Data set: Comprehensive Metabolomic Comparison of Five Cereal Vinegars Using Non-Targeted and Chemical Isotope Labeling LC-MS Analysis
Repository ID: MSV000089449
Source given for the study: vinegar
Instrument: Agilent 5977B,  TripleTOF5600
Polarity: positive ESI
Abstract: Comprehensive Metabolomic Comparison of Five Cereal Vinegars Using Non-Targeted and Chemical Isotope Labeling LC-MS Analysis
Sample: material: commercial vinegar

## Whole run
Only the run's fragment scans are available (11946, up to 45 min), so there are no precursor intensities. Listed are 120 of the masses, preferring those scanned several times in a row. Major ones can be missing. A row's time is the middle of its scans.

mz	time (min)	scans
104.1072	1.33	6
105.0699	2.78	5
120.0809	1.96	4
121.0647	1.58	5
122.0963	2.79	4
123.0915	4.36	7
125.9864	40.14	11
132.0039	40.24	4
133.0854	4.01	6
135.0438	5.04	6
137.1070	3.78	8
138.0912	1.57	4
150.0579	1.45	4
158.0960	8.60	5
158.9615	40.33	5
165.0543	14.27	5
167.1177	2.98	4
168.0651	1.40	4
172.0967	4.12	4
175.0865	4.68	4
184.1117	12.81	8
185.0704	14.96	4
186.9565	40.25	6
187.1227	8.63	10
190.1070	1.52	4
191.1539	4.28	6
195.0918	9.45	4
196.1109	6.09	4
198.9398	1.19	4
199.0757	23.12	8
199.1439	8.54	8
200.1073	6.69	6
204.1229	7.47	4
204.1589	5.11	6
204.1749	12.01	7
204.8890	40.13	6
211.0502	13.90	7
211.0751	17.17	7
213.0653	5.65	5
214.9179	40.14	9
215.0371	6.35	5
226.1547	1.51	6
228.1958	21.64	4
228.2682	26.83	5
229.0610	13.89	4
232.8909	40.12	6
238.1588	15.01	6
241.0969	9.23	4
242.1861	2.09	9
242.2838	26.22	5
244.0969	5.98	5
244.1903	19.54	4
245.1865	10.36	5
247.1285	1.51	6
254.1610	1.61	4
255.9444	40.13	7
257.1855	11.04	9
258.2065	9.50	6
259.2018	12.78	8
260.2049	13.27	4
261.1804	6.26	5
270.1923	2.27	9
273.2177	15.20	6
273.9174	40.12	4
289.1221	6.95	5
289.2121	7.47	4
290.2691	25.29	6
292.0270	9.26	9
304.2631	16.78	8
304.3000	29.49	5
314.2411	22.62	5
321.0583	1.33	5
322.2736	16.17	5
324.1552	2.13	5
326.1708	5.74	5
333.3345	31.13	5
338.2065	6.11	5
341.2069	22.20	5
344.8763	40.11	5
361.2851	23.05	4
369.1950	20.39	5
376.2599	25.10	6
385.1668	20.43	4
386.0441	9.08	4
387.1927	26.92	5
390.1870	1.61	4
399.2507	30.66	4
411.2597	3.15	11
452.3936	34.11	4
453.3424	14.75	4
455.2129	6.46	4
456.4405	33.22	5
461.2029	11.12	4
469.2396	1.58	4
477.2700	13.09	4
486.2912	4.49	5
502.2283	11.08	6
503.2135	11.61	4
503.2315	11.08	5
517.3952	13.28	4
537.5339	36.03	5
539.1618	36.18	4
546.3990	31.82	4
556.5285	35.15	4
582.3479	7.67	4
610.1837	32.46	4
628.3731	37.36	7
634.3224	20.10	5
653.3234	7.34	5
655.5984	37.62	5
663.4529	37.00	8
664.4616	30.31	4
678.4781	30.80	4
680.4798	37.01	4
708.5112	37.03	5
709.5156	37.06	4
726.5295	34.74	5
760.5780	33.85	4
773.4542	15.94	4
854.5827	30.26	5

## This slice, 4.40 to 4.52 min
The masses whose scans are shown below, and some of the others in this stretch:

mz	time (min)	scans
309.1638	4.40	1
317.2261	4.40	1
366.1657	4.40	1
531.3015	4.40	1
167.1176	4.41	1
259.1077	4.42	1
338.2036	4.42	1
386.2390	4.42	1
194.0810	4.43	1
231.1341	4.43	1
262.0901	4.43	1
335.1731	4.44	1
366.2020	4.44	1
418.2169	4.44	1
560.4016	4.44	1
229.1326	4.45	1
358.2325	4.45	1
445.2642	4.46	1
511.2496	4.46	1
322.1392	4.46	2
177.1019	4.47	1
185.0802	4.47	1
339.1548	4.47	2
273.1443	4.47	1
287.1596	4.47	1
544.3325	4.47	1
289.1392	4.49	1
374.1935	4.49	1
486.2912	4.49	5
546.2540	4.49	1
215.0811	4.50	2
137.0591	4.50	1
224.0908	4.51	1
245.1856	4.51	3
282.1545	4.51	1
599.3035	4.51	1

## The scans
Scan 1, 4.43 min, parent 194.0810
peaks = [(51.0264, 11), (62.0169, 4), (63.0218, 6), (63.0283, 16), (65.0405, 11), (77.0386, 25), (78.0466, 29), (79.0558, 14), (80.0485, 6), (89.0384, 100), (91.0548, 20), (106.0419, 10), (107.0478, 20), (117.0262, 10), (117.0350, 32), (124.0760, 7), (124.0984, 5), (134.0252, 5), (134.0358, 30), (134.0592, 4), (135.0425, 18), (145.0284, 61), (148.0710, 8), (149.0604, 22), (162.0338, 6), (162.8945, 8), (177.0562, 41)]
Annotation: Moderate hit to Ferulamide, COc1cc(C=CC(N)=O)ccc1O; C10H11NO3 as [M+H]+. The formula is firmer than the structure. Belongs to Phenylpropanoids and polyketides / Cinnamic acids and derivatives.
Peak assignments: 177.0562: C10H9O3+ (NH3 lost); 149.0604: C9H9O2+ (CH3NO lost); 145.0284: C9H5O2+; 134.0358: C8H6O2+•; 91.0548: C7H7+; 89.0384: C7H5+; 78.0466: C6H6+•; 77.0386: C6H5+

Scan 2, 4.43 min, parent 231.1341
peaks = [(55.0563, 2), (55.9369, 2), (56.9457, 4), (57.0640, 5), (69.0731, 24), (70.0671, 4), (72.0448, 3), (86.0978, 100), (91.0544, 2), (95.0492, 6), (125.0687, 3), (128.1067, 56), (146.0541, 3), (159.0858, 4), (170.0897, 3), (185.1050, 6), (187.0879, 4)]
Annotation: Ion C10H19N2O4+, likely [M+H]+ of C10H18N2O4; structure open. (p = 0.97). Likely class: Carboxylic acids and derivatives.
Peak assignments: 128.1067: C7H14NO+; 95.0492: C6H7O+; 86.0978: C5H12N+

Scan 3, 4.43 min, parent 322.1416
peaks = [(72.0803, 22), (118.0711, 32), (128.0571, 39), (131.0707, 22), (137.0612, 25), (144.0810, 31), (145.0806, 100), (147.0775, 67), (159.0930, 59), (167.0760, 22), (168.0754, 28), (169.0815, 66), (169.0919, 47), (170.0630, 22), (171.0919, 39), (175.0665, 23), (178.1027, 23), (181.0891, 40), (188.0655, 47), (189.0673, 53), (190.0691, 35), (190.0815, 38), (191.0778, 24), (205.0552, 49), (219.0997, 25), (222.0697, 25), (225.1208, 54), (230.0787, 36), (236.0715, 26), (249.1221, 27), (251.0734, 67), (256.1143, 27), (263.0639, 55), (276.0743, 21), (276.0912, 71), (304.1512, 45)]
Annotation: Small ions: 171.0919 C11H11N2+, 144.0810 C10H10N+, 137.0612 C8H9O2+, 72.0803 C4H10N+. No formula scored well. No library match.

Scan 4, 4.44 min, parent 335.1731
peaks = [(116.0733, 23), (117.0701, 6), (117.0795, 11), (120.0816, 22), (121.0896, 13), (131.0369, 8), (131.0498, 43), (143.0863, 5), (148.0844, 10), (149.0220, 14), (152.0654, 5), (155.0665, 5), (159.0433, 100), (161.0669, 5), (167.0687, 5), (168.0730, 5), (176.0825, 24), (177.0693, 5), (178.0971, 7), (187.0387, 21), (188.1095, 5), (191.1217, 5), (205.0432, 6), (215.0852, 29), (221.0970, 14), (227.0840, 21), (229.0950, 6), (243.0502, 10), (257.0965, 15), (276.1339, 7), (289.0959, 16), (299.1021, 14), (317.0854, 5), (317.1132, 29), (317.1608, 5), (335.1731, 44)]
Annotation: Small ions: 120.0816 C8H10N+, 117.0701 C9H9+. Often a marker: 120.0816 (phenylalanine immonium); isomers are possible. No formula scored well. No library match.

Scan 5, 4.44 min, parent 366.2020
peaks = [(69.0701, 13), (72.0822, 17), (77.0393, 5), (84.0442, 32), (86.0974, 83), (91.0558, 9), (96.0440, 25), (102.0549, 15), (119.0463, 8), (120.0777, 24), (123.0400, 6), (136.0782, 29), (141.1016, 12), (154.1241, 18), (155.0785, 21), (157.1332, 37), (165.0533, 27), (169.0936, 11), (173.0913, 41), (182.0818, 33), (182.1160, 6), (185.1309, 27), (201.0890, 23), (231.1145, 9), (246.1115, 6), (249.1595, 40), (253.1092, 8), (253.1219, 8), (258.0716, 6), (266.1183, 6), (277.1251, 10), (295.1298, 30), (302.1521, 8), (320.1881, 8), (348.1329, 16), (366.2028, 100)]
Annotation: Best ion formula, uncertain: C18H28N3O5+. (p = 0.68).
Peak assignments: 366.2028: C18H28N3O5+ (precursor); 295.1298: C14H19N2O5+ (C4H9N lost); 266.1183: C17H16NO2+; 253.1219: C17H17O2+; 253.1092: C13H17O5+; 249.1595: C14H21N2O2+; 246.1115: C14H16NO3+; 231.1145: C13H15N2O2+; 201.0890: C11H11N3O+•; 182.0818: C9H12NO3+; 173.0913: C7H13N2O3+; 165.0533: C7H7N3O2+•; 157.1332: C8H17N2O+; 154.1241: C9H16NO+; 141.1016: C7H13N2O+; 123.0400: C2H7N2O4+; 120.0777: C3H10N3O2+; 119.0463: C3H7N2O3+; 102.0549: C4H8NO2+; 96.0440: C5H6NO+; 86.0974: C5H12N+; 84.0442: C4H6NO+; 77.0393: C6H5+; 69.0701: C5H9+
Possible structures for C18H27N3O5 [M+H]+ (probability): Leu-Ala-Tyr, CC(C)CC(N)C(=O)NC(C)C(=O)NC(Cc1ccc(O)cc1)C(=O)O (0.13); Ile-Ala-Tyr, CCC(C)C(N)C(=O)NC(C)C(=O)NC(Cc1ccc(O)cc1)C(=O)O (0.11); Ala-Leu-Tyr, CC(C)CC(NC(=O)C(C)N)C(=O)NC(Cc1ccc(O)cc1)C(=O)O (0.08); Ala-Ile-Tyr, CCC(C)C(NC(=O)C(C)N)C(=O)NC(Cc1ccc(O)cc1)C(=O)O (0.05); not listed (0.63)

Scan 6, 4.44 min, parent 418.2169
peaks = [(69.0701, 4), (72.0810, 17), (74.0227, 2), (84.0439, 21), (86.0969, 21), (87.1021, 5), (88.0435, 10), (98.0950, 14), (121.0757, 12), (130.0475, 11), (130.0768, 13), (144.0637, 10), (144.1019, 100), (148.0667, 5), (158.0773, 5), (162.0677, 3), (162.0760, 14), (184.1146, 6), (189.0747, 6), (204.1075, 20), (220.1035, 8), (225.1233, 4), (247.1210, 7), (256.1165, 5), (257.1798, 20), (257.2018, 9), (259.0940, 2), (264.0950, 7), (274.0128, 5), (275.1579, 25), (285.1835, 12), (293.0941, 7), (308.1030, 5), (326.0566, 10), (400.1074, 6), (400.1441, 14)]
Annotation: Small ions: 121.0757 C7H9N2+, 86.0969 C5H12N+, 72.0810 C4H10N+. Often a marker: 86.0969 (leucine or isoleucine immonium); isomers are possible. No formula scored well. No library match.

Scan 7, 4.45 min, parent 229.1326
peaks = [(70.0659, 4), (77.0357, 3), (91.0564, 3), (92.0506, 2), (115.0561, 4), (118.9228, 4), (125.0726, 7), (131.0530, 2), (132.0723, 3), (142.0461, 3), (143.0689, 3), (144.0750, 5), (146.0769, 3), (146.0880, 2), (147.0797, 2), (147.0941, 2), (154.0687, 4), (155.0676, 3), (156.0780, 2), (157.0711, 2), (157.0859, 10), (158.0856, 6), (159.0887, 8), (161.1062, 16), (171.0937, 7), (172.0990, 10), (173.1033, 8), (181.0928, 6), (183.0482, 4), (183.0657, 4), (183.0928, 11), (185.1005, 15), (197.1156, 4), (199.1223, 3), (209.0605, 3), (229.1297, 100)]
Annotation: Precursor loses CH2O to 199.1223. Small ions: 92.0506 C6H6N+, 70.0659 C4H8N+. Often a marker: 70.0659 (proline immonium); isomers are possible. No formula scored well. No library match.

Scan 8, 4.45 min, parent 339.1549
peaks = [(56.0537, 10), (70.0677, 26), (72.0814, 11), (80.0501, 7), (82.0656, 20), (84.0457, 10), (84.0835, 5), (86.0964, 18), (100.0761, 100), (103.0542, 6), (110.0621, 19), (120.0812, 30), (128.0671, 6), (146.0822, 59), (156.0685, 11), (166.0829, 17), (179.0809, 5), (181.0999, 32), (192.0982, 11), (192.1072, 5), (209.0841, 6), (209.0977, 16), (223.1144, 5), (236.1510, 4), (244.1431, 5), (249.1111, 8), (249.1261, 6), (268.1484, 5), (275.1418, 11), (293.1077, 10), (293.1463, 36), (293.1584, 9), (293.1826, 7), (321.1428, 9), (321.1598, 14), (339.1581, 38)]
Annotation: Ion C16H23N2O6+, likely [M+H]+ of C16H22N2O6; structure open. (p = 0.94). Likely class: Carboxylic acids and derivatives.
Peak assignments: 339.1581: C16H23N2O6+ (precursor); 249.1111: C14H17O4+ (C2H6N2O2 lost); 209.0977: C15H13O+; 179.0809: C9H11N2O2+; 156.0685: C10H8N2+•; 146.0822: C6H12NO3+; 120.0812: C8H10N+; 103.0542: C8H7+; 100.0761: C5H10NO+; 86.0964: C5H12N+; 84.0457: C4H6NO+; 82.0656: C5H8N+; 80.0501: C5H6N+; 72.0814: C4H10N+

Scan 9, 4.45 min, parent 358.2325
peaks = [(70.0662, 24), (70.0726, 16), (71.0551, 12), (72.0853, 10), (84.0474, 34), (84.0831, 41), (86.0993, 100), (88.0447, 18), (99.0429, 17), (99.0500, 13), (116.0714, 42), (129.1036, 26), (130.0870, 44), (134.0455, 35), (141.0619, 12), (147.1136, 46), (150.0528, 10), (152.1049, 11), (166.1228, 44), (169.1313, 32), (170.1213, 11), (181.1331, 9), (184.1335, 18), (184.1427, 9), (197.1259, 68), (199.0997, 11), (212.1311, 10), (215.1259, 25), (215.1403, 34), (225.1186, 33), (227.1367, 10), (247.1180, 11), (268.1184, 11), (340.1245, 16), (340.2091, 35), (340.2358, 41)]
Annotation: Small ions: 129.1036 C6H13N2O+, 116.0714 C5H10NO2+, 70.0662 C4H8N+. Often a marker: 70.0662 (proline immonium); isomers are possible. No formula scored well. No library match.

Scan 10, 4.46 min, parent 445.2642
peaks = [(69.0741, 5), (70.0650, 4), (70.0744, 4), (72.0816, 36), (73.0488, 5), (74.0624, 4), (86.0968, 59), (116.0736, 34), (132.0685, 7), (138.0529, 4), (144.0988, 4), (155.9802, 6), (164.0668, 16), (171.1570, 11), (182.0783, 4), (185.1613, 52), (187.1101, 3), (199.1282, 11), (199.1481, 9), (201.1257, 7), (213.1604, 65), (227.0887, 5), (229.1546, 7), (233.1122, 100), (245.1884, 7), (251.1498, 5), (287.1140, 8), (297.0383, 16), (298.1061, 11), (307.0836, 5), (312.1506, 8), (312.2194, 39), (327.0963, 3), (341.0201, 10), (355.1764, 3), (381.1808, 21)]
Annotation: Ion C20H37N4O7+, likely [M+H]+ of C20H36N4O7; structure open. (p = 0.81).
Peak assignments: 312.2194: C17H30NO4+; 298.1061: C14H18O7+•; 287.1140: C13H19O7+; 233.1122: C9H17N2O5+; 229.1546: C11H21N2O3+; 227.0887: C6H15N2O7+; 213.1604: C11H21N2O2+; 199.1481: C15H19+; 182.0783: C4H12N3O5+; 164.0668: C4H10N3O4+; 86.0968: C5H12N+; 72.0816: C4H10N+

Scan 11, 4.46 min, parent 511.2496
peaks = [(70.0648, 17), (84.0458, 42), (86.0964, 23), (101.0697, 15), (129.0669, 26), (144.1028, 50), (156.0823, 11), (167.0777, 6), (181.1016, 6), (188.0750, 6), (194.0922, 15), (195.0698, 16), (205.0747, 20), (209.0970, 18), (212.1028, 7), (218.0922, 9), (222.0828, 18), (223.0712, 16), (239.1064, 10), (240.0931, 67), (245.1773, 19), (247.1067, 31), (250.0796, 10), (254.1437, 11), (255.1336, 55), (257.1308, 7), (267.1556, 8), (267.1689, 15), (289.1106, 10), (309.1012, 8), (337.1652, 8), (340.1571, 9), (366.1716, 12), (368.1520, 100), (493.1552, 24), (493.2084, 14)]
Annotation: Small ions: 156.0823 C11H10N+, 144.1028 C7H14NO2+, 86.0964 C5H12N+, 70.0648 C4H8N+. Often a marker: 86.0964 (leucine or isoleucine immonium), 70.0648 (proline immonium); isomers are possible. No formula scored well. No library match.

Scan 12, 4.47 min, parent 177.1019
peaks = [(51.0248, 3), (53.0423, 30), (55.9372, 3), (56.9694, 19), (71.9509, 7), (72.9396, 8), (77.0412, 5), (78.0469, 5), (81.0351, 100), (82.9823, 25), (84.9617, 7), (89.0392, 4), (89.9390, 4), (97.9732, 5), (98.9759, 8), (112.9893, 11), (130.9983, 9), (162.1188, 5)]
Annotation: Ion C10H13N2O+, likely [M+H]+ of C10H12N2O; structure open. Much of the strong signal is not assigned to this ion.

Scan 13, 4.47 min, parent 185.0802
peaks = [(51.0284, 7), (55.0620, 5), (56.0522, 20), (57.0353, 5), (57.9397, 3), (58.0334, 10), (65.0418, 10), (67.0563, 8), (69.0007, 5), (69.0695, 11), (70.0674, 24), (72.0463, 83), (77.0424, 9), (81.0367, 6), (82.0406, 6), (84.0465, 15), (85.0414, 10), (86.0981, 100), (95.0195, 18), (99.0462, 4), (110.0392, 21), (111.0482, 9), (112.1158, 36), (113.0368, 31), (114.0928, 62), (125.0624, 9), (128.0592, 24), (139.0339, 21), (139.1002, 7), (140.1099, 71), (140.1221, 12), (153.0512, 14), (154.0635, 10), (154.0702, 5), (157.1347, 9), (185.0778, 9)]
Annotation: Small ions: 69.0695 C5H9+. No formula scored well. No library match.

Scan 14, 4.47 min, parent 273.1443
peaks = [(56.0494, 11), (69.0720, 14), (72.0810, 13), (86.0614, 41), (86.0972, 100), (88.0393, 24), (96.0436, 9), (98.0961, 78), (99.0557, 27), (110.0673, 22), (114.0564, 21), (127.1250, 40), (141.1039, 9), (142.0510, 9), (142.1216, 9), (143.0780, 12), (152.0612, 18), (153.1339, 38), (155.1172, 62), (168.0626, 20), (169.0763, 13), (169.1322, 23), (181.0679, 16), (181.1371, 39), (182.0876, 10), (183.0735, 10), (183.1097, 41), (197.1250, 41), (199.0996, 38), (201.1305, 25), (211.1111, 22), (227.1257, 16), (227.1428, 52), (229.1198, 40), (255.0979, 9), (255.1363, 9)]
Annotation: Ion C12H21N2O5+, likely [M+H]+ of C12H20N2O5; structure open.

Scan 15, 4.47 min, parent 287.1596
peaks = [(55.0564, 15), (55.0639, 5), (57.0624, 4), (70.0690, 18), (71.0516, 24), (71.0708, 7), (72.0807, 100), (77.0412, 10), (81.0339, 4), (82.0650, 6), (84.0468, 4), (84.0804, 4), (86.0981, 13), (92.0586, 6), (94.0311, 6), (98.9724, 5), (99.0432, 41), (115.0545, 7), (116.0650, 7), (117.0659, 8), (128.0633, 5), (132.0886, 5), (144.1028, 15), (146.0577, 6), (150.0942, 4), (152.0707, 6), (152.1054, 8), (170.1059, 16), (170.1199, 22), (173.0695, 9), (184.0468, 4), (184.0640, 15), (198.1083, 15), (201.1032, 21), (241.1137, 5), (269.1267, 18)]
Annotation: Small ions: 144.1028 C7H14NO2+, 117.0659 C4H9N2O2+, 115.0545 C9H7+, 82.0650 C5H8N+, 72.0807 C4H10N+. Ranked ion formulas (unconfirmed): C13H23N2O5+ 0.16. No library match.

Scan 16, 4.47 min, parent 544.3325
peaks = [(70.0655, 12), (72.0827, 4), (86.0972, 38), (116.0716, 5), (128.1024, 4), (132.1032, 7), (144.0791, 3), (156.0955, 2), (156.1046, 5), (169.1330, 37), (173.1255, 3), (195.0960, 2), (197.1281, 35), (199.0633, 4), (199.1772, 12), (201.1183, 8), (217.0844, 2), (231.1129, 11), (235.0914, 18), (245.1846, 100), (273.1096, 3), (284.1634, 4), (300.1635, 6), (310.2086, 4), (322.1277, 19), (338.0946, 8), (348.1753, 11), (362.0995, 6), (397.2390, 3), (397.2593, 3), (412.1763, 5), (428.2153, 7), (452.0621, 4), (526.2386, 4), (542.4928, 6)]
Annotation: Small ions: 132.1032 C6H14NO2+, 116.0716 C5H10NO2+, 86.0972 C5H12N+, 70.0655 C4H8N+. Often a marker: 86.0972 (leucine or isoleucine immonium); isomers are possible. No formula scored well. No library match.

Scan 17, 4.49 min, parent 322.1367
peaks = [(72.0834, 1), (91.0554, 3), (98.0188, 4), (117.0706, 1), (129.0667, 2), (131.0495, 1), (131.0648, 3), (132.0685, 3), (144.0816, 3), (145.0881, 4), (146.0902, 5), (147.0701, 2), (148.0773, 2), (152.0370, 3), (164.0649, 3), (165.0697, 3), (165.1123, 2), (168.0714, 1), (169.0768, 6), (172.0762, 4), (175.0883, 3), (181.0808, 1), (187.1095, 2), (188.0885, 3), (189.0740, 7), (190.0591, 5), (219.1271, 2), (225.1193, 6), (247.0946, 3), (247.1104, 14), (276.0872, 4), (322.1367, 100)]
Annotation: Ion C13H21N3NaO5+, likely [M+Na]+ of C13H21N3O5; structure open. Another ion of the same compound would help confirm this. (p = 0.74).
Peak assignments: 322.1367: C13H21N3NaO5+ (precursor); 247.0946: C12H16NaO4+ (CH5N3O lost); 190.0591: C7H9N3NaO2+; 189.0740: C6H14NaO5+; 188.0885: C6H15NNaO4+; 175.0883: C10H11N2O+; 172.0762: C11H10NO+; 169.0768: C11H9N2+; 165.1123: C7H17O4+; 145.0881: C10H11N+•; 144.0816: C10H10N+; 132.0685: C8H8N2+•; 131.0495: C9H7O+; 117.0706: C9H9+; 91.0554: C7H7+

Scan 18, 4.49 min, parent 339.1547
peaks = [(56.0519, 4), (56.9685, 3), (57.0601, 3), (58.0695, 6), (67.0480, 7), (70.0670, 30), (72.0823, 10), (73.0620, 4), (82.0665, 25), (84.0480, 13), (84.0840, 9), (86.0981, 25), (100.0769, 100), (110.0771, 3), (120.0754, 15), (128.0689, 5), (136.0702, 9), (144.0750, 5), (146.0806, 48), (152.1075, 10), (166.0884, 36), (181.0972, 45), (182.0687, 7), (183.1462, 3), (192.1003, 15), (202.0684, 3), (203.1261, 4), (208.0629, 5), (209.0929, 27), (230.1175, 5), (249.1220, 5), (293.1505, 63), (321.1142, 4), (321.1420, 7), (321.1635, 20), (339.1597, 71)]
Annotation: Precursor loses CH2O2 to 293.1505. Ranked ion formulas (unconfirmed): C16H23N2O6+ 0.79. The first would be C16H22N2O6 as [M+H]+. If C16H23N2O6+: assigned ions: 293.1505 C15H21N2O4+, 230.1175 C14H16NO2+, 209.0929 C10H13N2O3+, 181.0972 C9H13N2O2+, 152.1075 C9H14NO+, 146.0806 C6H12NO3+, 100.0769 C5H10NO+. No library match.

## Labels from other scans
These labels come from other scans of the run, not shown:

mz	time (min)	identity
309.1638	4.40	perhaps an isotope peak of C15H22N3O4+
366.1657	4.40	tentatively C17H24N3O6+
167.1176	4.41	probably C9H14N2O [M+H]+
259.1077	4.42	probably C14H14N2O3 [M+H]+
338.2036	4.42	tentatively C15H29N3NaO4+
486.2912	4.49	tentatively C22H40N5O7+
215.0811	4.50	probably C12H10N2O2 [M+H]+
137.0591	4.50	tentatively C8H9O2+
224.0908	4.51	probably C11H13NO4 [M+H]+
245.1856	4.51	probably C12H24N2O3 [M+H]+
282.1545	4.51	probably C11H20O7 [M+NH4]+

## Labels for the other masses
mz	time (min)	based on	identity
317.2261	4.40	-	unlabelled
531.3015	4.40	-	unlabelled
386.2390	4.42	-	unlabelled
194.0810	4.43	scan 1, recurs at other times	tentatively Ferulamide or an isomer, C10H11NO3 [M+H]+ (perhaps background, or a peak's tail)
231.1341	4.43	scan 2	probably C10H18N2O4 [M+H]+
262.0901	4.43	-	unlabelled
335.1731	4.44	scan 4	unlabelled
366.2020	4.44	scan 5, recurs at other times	tentatively C18H28N3O5+ (perhaps background, or a peak's tail)
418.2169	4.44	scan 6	unlabelled
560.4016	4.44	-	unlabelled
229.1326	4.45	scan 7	unlabelled
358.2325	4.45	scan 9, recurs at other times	unlabelled (perhaps background, or a peak's tail)
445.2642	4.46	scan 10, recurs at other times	probably C20H36N4O7 [M+H]+ (perhaps background, or a peak's tail)
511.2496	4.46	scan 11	unlabelled
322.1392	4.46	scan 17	probably C13H21N3O5 [M+Na]+
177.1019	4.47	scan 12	probably C10H12N2O [M+H]+ (the spectrum may be mixed)
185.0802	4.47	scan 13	unlabelled
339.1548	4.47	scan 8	probably C16H22N2O6 [M+H]+
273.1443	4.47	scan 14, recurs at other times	probably C12H20N2O5 [M+H]+ (perhaps background, or a peak's tail)
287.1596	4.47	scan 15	unlabelled
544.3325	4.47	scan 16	unlabelled
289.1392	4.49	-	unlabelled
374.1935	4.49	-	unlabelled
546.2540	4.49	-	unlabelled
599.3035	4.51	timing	probably [2M+H]+ of the molecule that gives 322.1392 (C13H21N3O5)

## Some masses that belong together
- At 4.46 min, 2 masses probably come from one molecule, C13H21N3O5: 322.1392 [M+Na]+ and 599.3035 [2M+H]+.